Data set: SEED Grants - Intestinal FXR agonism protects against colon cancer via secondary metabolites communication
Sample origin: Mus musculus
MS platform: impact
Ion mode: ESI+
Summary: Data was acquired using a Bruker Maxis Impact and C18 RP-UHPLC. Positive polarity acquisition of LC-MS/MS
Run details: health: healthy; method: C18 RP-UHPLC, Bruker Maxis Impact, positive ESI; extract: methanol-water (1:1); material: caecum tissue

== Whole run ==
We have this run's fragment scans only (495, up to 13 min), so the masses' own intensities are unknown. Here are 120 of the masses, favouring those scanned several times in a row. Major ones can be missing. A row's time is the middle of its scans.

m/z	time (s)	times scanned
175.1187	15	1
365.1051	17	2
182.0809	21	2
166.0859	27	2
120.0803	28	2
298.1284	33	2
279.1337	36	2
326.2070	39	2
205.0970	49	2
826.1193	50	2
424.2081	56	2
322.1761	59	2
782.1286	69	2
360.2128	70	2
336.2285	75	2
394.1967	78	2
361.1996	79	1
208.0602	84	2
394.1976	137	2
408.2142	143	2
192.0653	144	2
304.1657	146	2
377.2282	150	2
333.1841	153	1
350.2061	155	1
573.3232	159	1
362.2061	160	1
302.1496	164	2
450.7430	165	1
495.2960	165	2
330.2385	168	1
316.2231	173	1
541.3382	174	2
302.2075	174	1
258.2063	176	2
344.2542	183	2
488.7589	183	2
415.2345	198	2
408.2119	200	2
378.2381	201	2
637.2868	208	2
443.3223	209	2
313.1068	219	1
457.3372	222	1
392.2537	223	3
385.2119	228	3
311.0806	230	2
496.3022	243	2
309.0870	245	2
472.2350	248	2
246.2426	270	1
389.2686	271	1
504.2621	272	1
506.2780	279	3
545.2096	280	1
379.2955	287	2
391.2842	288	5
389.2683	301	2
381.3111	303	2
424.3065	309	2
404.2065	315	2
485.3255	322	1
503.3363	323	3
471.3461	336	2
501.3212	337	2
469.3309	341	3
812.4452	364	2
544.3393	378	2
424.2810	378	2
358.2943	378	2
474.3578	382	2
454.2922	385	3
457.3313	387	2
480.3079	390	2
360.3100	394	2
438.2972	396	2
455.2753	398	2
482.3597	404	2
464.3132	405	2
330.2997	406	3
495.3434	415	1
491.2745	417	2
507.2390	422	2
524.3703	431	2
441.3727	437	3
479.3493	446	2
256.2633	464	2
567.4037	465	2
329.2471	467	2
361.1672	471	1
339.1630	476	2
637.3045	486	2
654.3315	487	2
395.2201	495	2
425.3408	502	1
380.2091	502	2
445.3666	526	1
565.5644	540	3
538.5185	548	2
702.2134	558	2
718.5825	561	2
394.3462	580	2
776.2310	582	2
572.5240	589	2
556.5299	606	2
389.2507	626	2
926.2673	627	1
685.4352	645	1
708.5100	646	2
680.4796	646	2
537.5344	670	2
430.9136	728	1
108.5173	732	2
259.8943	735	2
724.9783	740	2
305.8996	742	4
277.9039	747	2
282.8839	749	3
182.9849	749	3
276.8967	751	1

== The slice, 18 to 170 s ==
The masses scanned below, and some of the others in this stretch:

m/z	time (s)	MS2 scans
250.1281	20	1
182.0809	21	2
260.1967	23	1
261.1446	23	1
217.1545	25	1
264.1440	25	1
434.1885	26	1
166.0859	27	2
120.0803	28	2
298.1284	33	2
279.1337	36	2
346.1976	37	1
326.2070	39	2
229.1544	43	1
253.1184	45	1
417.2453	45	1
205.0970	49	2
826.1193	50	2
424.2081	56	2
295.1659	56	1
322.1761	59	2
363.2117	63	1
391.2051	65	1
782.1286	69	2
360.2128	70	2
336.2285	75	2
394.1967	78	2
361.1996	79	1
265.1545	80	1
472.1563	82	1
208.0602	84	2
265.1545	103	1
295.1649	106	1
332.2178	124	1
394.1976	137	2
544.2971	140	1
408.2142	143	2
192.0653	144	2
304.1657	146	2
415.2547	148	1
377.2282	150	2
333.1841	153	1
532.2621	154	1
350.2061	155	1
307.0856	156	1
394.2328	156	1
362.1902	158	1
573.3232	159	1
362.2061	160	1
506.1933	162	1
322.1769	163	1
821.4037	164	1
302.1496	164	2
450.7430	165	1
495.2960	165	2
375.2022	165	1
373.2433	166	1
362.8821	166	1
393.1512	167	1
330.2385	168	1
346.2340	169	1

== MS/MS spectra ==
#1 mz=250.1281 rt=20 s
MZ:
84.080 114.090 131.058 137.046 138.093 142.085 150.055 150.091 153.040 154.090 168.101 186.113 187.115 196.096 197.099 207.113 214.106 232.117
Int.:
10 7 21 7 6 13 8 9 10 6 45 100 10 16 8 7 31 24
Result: Ion C10H20NO6+, likely [M+H]+ of C10H19NO6; structure open. Likely class: Carboxylic acids and derivatives.
Peak assignments:
- 232.117: C10H18NO5+
- 214.106: C10H16NO4+
- 196.096: C10H14NO3+
- 186.113: C9H16NO3+
- 168.101: C9H14NO2+
- 153.040: C4H9O6+
- 150.091: C9H12NO+
- 150.055: C8H8NO2+
- 114.090: C6H12NO+
- 84.080: C5H10N+
Structure candidates for C10H19NO6 [M+H]+, most likely first:
- 30% CC(C)C(NCC(=O)C(O)C(O)CO)C(=O)O
- 8% O=C(O)CCCCNCC1(O)OCC(O)C1O
- 62% something else

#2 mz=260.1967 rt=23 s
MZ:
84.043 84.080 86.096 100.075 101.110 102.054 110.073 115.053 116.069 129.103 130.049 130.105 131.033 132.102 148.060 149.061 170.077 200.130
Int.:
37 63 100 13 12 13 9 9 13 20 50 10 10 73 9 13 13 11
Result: Tentative composition C12H26N3O3+. Likely class: Carboxylic acids and derivatives.
Peak assignments:
- 132.102: C6H14NO2+
- 130.049: C5H8NO3+
- 115.053: C9H7+
- 102.054: C4H8NO2+
- 100.075: C5H10NO+
- 86.096: C5H12N+
- 84.080: C5H10N+

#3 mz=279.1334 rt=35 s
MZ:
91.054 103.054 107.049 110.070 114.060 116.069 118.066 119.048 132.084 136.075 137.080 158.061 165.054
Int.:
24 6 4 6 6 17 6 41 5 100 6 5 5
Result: [M+H]+ of C14H18N2O4: tyrosyl-proline, NC(Cc1ccc(O)cc1)C(=O)N1CCCC1C(=O)O, or an isomer much like it. Likely class: Carboxylic acids and derivatives.
Peak assignments:
- 165.054: C9H9O3+
- 136.075: C8H10NO+
- 119.048: C8H7O+
- 116.069: C5H10NO2+
- 107.049: C7H7O+
- 103.054: C8H7+
- 91.054: C7H7+

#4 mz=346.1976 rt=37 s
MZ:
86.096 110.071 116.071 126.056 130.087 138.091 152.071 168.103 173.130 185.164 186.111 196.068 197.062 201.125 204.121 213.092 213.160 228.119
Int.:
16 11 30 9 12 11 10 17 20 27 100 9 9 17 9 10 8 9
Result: Tentative composition C15H28N3O6+. The call may need more than this one scan.
Peak assignments:
- 228.119: C6H18N3O6+
- 213.160: C11H21N2O2+
- 201.125: C12H15N3+•
- 186.111: C9H16NO3+
- 185.164: C10H21N2O+
- 152.071: C8H10NO2+
- 138.091: C8H12NO+
- 116.071: C5H10NO2+
- 110.071: C5H8N3+
- 86.096: C5H12N+

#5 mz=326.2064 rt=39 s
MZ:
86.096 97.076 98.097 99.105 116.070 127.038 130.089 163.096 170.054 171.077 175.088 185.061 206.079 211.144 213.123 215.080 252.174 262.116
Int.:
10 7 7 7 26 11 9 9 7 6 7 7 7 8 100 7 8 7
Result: Ion C16H28N3O4+, likely [M+H]+ of C16H27N3O4; structure open. This scan alone may not settle the call.
Peak assignments:
- 213.123: C10H17N2O3+
- 211.144: C11H19N2O2+
- 171.077: C7H11N2O3+
- 163.096: C7H15O4+
- 127.038: C6H7O3+
- 116.070: C5H10NO2+
- 98.097: C6H12N+
- 97.076: C5H9N2+
- 86.096: C5H12N+
Structure candidates for C16H27N3O4 [M+H]+, most likely first:
- 33% Ile-Pro-Pro, CCC(C)C(N)C(=O)N1CCCC1C(=O)N1CCCC1C(=O)O
- 25% Leu-Pro-Pro, CC(C)CC(N)C(=O)N1CCCC1C(=O)N1CCCC1C(=O)O
- 42% something else

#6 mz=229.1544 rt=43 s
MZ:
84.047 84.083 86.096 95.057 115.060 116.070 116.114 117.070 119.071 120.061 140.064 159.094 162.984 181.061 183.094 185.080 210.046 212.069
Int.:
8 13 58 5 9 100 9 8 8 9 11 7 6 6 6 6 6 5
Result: Ion C11H21N2O3+, likely [M+H]+ of C11H20N2O3; structure open. Likely class: Carboxylic acids and derivatives.
Peak assignments:
- 119.071: C5H11O3+
- 117.070: C9H9+
- 116.070: C5H10NO2+
- 86.096: C5H12N+
Structure candidates for C11H20N2O3 [M+H]+, most likely first:
- 9% H-Ile-Pro-OH, CCC(C)C(N)C(=O)N1CCCC1C(=O)O
- 6% Leucylproline, CC(C)CC(N)C(=O)N1CCCC1C(=O)O
- 85% something else

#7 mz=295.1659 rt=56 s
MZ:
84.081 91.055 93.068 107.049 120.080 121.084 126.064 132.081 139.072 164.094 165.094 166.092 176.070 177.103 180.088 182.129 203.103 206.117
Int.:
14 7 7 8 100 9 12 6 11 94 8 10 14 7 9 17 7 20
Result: Ion C15H23N2O4+, likely [M+H]+ of C15H22N2O4; structure open. Likely class: Carboxylic acids and derivatives. This scan alone may not settle the call.
Peak assignments:
- 206.117: C12H16NO2+
- 177.103: C10H13N2O+
- 176.070: C10H10NO2+
- 164.094: C9H12N2O+•
- 120.080: C8H10N+
- 107.049: C7H7O+
- 84.081: C5H10N+

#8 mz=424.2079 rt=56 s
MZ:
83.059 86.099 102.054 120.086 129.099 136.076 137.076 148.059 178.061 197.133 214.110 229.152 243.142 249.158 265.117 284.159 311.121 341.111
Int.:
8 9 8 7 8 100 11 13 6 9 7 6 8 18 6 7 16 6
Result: Ion C20H30N3O7+, likely [M+H]+ of C20H29N3O7; structure open.
Peak assignments:
- 284.159: C13H22N3O4+
- 265.117: C13H17N2O4+
- 178.061: C8H8N3O2+
- 148.059: C5H10NO4+
- 136.076: C8H10NO+
- 102.054: C4H8NO2+
Structure candidates for C20H29N3O7 [M+H]+, most likely first:
- 9% Tyr-Leu-Glu, CC(C)CC(NC(=O)C(N)Cc1ccc(O)cc1)C(=O)NC(CCC(=O)O)C(=O)O
- 6% Ile-Tyr-Glu, CCC(C)C(N)C(=O)NC(Cc1ccc(O)cc1)C(=O)NC(CCC(=O)O)C(=O)O
- 5% Tyr-Ile-Glu, CCC(C)C(NC(=O)C(N)Cc1ccc(O)cc1)C(=O)NC(CCC(=O)O)C(=O)O
- 4% Leu-Tyr-Glu, CC(C)CC(N)C(=O)NC(Cc1ccc(O)cc1)C(=O)NC(CCC(=O)O)C(=O)O
- 3% Tyr-Glu-Ile, CCC(C)C(NC(=O)C(CCC(=O)O)NC(=O)C(N)Cc1ccc(O)cc1)C(=O)O
- 73% something else

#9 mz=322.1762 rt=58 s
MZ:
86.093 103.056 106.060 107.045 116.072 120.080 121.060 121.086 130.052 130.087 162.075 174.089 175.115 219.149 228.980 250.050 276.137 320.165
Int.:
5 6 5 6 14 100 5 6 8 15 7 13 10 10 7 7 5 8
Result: Ion C16H24N3O4+, likely [M+H]+ of C16H23N3O4; structure open.
Peak assignments:
- 219.149: C13H19N2O+
- 162.075: C6H12NO4+
- 130.087: C6H12NO2+
- 121.060: C3H9N2O3+
- 120.080: C8H10N+
- 107.045: C2H7N2O3+
Structure candidates for C16H23N3O4 [M+H]+, most likely first:
- 21% Phe-Val-Gly, CC(C)C(NC(=O)C(N)Cc1ccccc1)C(=O)NCC(=O)O
- 7% Phe-Gly-Val, CC(C)C(NC(=O)CNC(=O)C(N)Cc1ccccc1)C(=O)O
- 72% something else

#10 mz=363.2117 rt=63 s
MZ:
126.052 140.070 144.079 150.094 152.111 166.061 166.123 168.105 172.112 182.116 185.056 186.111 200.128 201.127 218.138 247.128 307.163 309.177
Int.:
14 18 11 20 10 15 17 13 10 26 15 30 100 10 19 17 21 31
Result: Ion C16H31N2O7+, likely [M+H]+ of C16H30N2O7; structure open. This scan alone may not settle the call.
Peak assignments:
- 247.128: C10H19N2O5+
- 218.138: C10H20NO4+
- 201.127: C14H17O+
- 200.128: C10H18NO3+
- 172.112: C12H14N+
- 166.061: C9H10O3+•
- 140.070: C7H10NO2+

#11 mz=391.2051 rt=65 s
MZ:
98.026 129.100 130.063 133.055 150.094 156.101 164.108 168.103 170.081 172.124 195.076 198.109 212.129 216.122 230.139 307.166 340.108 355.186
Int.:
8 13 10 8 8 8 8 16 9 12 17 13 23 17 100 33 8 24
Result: Fragments with one fitting formula: 170.081 C8H12NO3+, 156.101 C8H14NO2+.

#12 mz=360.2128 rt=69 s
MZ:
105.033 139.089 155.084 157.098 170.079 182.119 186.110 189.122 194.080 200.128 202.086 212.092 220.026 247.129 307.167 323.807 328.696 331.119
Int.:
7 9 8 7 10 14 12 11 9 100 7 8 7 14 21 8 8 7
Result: Tentative composition C16H30N3O6+.
Peak assignments:
- 247.129: C10H19N2O5+
- 200.128: C10H18NO3+
- 194.080: C10H12NO3+
- 189.122: C8H17N2O3+
- 105.033: C7H5O+

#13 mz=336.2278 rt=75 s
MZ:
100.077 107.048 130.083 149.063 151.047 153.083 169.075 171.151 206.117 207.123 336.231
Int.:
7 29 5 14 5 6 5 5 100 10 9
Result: Candidate ion formulas, none certain: C18H30N3O3+, score 0.37.

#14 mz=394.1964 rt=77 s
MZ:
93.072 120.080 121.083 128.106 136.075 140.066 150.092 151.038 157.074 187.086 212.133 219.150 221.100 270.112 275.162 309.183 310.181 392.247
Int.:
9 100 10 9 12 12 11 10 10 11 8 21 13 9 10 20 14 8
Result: Tentative composition C19H28N3O6+.
Peak assignments:
- 270.112: C16H16NO3+
- 221.100: C9H17O6+
- 187.086: C11H11N2O+
- 151.038: C8H7O3+
- 150.092: C9H12NO+
- 136.075: C8H10NO+
- 120.080: C8H10N+

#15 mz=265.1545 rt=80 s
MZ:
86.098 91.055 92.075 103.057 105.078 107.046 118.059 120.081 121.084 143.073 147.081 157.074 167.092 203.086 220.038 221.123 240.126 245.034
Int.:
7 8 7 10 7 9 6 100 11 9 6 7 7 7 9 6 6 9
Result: Ion C14H21N2O3+, likely [M+H]+ of C14H20N2O3; structure open.
Peak assignments:
- 147.081: C10H11O+
- 120.081: C8H10N+
- 107.046: C2H7N2O3+

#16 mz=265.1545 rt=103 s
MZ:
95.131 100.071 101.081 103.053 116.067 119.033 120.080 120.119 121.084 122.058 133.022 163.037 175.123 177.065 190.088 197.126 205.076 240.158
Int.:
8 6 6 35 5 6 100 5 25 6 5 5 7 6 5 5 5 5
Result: Ion C14H21N2O3+, likely [M+H]+ of C14H20N2O3; structure open. Likely class: Carboxylic acids and derivatives.
Peak assignments:
- 177.065: C9H9N2O2+
- 175.123: C11H15N2+
- 120.080: C8H10N+
- 103.053: C8H7+
Structure candidates for C14H20N2O3 [M+H]+, most likely first:
- 13% Phenylalanylvaline, CC(C)C(NC(=O)C(N)Cc1ccccc1)C(=O)O
- 87% something else

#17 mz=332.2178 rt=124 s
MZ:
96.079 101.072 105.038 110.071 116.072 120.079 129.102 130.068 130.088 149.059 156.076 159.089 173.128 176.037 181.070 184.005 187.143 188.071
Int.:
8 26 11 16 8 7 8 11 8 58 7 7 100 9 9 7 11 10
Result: Tentative composition C15H30N3O5+.
Peak assignments:
- 187.143: C9H19N2O2+
- 173.128: C8H17N2O2+
- 156.076: C6H10N3O2+
- 149.059: C9H9O2+
- 129.102: C6H13N2O+
- 110.071: C5H8N3+
Structure candidates for C15H29N3O5 [M+H]+, most likely first:
- 15% Thr-Val-Leu, CC(C)CC(NC(=O)C(NC(=O)C(N)C(C)O)C(C)C)C(=O)O
- 4% Ser-Ile-Ile, CCC(C)C(NC(=O)C(NC(=O)C(N)CO)C(C)CC)C(=O)O
- 3% Ser-Leu-Ile, CCC(C)C(NC(=O)C(CC(C)C)NC(=O)C(N)CO)C(=O)O
- 3% Ser-Ile-Leu, CCC(C)C(NC(=O)C(N)CO)C(=O)NC(CC(C)C)C(=O)O
- 75% something else

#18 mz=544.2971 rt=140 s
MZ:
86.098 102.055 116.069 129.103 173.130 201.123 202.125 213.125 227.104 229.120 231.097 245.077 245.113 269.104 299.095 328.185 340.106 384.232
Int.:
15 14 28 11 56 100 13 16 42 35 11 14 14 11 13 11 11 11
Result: Fragments with one fitting formula: 102.055 C4H8NO2+.

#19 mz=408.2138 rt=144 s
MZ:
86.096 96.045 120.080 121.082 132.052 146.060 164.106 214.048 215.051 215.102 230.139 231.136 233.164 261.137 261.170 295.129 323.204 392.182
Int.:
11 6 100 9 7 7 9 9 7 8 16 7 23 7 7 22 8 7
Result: Fragments with one fitting formula: 120.080 C8H10N+, 86.096 C5H12N+. Often a marker: 120.080 (phenylalanine immonium); isomers are possible.

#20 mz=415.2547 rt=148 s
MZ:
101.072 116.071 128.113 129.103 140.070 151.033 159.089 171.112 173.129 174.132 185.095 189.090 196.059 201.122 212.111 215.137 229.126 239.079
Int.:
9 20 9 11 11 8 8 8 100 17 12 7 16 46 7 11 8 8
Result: Tentative composition C19H35N4O6+.
Peak assignments:
- 215.137: C10H19N2O3+
- 196.059: C9H10NO4+
- 189.090: C12H13O2+
- 185.095: C13H13O+
- 173.129: C8H17N2O2+
- 171.112: C8H15N2O2+
- 140.070: C7H10NO2+
- 116.071: C5H10NO2+
- 101.072: C4H9N2O+
Structure candidates for C19H34N4O6 [M+H]+, most likely first:
- 12% CC(C)C(NC(=O)C(N)C(C)O)C(=O)NC(C(=O)N1CCCC1C(=O)O)C(C)C (in silico)
- 88% something else

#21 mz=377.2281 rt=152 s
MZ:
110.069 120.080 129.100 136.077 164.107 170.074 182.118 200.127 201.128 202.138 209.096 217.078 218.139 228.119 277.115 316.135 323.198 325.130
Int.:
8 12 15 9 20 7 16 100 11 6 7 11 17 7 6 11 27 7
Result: Ion C17H33N2O7+, likely [M+H]+ of C17H32N2O7; structure open. This scan alone may not settle the call.
Peak assignments:
- 218.139: C10H20NO4+
- 200.127: C10H18NO3+
- 164.107: C10H14NO+
- 120.080: C8H10N+

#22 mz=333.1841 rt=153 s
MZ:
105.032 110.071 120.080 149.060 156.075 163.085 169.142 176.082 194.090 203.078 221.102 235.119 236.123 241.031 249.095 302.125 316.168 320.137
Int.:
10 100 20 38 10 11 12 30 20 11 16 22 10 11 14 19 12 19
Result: Fragments with one fitting formula: 120.080 C8H10N+, 110.071 C5H8N3+. Often a marker: 120.080 (phenylalanine immonium), 110.071 (histidine immonium); isomers are possible.

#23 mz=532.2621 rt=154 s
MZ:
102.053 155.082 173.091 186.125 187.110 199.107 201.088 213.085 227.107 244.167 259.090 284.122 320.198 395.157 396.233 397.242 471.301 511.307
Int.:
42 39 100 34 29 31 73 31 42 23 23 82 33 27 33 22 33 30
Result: Fragments with one fitting formula: 173.091 C7H13N2O3+.

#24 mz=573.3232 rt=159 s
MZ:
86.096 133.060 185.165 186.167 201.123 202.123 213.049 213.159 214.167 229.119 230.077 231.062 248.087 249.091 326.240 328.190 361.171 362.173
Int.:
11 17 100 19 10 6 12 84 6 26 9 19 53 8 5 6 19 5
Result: Tentative composition C25H45N6O9+. This scan alone may not settle the call.
Peak assignments:
- 361.171: C14H25N4O7+
- 326.240: C12H32N5O5+
- 248.087: C8H14N3O6+
- 231.062: C9H7N6O2+
- 230.077: C8H12N3O5+
- 213.159: C11H21N2O2+
- 213.049: C8H9N2O5+
- 201.123: C9H17N2O3+
- 185.165: C10H21N2O+
- 133.060: C4H9N2O3+
- 86.096: C5H12N+

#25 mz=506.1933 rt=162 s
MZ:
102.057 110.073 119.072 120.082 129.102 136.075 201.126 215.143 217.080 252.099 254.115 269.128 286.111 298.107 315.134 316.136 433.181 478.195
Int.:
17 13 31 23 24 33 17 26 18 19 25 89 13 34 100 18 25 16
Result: Ion C27H28N3O7+, likely [M+H]+ of C27H27N3O7; structure open. This scan alone may not settle the call.
Peak assignments:
- 478.195: C26H28N3O6+
- 315.134: C17H19N2O4+
- 298.107: C17H16NO4+
- 269.128: C16H17N2O2+
- 252.099: C13H16O5+•
- 215.143: C15H19O+
- 201.126: C14H17O+
- 136.075: C8H10NO+
- 129.102: C6H13N2O+
- 119.072: C8H9N+•
Structure candidates for C27H27N3O7 [M+H]+, most likely first:
- 12% NC1Cc2ccc(O)c(c2)Oc2ccc(cc2)CC(C(=O)O)NC(=O)C(Cc2ccc(O)cc2)NC1=O (in silico)
- 88% something else

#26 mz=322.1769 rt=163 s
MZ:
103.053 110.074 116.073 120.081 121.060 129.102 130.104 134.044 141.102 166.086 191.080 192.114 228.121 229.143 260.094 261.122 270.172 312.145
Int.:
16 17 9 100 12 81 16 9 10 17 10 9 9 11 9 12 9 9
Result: Tentative composition C16H24N3O4+. This scan alone may not settle the call.
Peak assignments:
- 261.122: C14H17N2O3+
- 229.143: C12H21O4+
- 191.080: C10H11N2O2+
- 166.086: C9H12NO2+
- 141.102: C7H13N2O+
- 134.044: C4H8NO4+
- 129.102: C6H13N2O+
- 121.060: C3H9N2O3+
- 120.081: C8H10N+

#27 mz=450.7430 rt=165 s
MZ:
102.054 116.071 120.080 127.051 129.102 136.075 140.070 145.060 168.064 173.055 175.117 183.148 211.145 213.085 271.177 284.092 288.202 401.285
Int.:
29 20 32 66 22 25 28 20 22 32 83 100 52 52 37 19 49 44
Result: Fragments with one fitting formula: 173.055 C6H9N2O4+, 136.075 C8H10NO+, 129.102 C6H13N2O+, 120.080 C8H10N+, 102.054 C4H8NO2+. Often a marker: 136.075 (tyrosine immonium), 120.080 (phenylalanine immonium); isomers are possible.

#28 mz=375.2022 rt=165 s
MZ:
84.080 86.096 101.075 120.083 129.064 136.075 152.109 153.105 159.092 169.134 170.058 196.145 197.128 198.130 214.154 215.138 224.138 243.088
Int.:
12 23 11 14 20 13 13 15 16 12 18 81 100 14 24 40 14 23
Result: Tentative composition C19H27N4O4+.
Peak assignments:
- 243.088: C12H11N4O2+
- 224.138: C11H18N3O2+
- 215.138: C10H19N2O3+
- 214.154: C10H20N3O2+
- 197.128: C10H17N2O2+
- 170.058: C9H6N4+•
- 159.092: C10H11N2+
- 136.075: C8H10NO+
- 86.096: C5H12N+
- 84.080: C5H10N+

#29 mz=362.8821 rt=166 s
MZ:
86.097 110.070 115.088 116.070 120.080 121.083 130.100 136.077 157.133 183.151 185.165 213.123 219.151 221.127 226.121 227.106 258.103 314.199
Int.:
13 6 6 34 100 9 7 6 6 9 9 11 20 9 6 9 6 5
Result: Fragments with one fitting formula: 157.133 C8H17N2O+, 120.080 C8H10N+, 116.070 C5H10NO2+. Often a marker: 120.080 (phenylalanine immonium); isomers are possible.

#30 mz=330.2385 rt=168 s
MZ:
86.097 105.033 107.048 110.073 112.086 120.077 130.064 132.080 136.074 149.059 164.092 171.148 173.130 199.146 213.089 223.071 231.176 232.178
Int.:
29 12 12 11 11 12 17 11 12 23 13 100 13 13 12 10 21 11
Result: Ion formula C16H32N3O4+; adduct and structure open.
Peak assignments:
- 171.148: C9H19N2O+
- 164.092: C6H14NO4+
- 149.059: C9H9O2+
- 136.074: C8H10NO+
- 132.080: C9H10N+
- 130.064: C9H8N+
- 112.086: C5H10N3+
- 107.048: C5H5N3+•
- 105.033: C7H5O+
Structure candidates for C16H31N3O4 [M+H]+, most likely first:
- 21% Val-Val-Ile, CCC(C)C(NC(=O)C(NC(=O)C(N)C(C)C)C(C)C)C(=O)O
- 79% something else

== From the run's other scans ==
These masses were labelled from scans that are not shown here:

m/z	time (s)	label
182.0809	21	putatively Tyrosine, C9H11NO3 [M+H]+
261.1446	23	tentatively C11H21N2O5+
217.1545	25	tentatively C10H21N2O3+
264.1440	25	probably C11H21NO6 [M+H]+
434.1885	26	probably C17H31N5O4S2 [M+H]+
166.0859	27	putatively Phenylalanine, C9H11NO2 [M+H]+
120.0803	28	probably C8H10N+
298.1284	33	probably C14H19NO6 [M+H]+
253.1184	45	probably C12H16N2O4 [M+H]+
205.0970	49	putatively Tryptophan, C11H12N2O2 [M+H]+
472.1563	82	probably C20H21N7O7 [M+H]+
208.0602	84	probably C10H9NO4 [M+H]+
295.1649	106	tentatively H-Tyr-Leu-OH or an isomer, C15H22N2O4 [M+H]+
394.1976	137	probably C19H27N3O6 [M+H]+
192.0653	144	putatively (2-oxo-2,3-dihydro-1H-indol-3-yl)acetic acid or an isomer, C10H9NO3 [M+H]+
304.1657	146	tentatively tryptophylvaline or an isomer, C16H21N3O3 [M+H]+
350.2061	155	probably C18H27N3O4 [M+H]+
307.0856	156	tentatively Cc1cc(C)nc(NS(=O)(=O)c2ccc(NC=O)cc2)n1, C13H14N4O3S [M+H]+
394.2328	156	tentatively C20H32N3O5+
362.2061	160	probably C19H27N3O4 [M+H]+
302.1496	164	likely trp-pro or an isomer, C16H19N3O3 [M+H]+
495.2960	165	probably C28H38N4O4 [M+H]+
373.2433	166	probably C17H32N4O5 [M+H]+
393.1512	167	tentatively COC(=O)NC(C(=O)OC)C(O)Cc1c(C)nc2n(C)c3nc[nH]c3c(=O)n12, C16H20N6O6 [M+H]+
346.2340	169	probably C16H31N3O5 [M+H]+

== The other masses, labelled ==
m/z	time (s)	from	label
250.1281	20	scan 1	probably C10H19NO6 [M+H]+
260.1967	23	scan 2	tentatively C12H26N3O3+
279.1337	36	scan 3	tyrosyl-proline or an isomer, C14H18N2O4 [M+H]+
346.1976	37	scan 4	tentatively C15H28N3O6+
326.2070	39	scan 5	probably C16H27N3O4 [M+H]+
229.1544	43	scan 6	probably C11H20N2O3 [M+H]+
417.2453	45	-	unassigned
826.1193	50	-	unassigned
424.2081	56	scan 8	probably C20H29N3O7 [M+H]+
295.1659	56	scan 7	probably C15H22N2O4 [M+H]+
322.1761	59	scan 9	probably C16H23N3O4 [M+H]+
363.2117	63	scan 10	probably C16H30N2O7 [M+H]+
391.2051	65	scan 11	unassigned
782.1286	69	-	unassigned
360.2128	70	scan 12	tentatively C16H30N3O6+
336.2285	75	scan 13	unassigned
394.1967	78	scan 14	tentatively C19H28N3O6+
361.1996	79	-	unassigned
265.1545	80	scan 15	probably C14H20N2O3 [M+H]+
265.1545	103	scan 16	probably C14H20N2O3 [M+H]+
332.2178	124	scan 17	tentatively C15H30N3O5+
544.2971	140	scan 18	unassigned
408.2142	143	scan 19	unassigned
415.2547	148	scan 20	tentatively C19H35N4O6+
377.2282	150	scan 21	probably C17H32N2O7 [M+H]+
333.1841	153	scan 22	unassigned
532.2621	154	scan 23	unassigned
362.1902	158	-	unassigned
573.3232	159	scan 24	tentatively C25H45N6O9+
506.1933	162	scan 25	probably C27H27N3O7 [M+H]+
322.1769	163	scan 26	tentatively C16H24N3O4+
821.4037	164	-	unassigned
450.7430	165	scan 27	unassigned
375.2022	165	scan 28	tentatively C19H27N4O4+
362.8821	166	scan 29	unassigned
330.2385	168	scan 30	C16H32N3O4+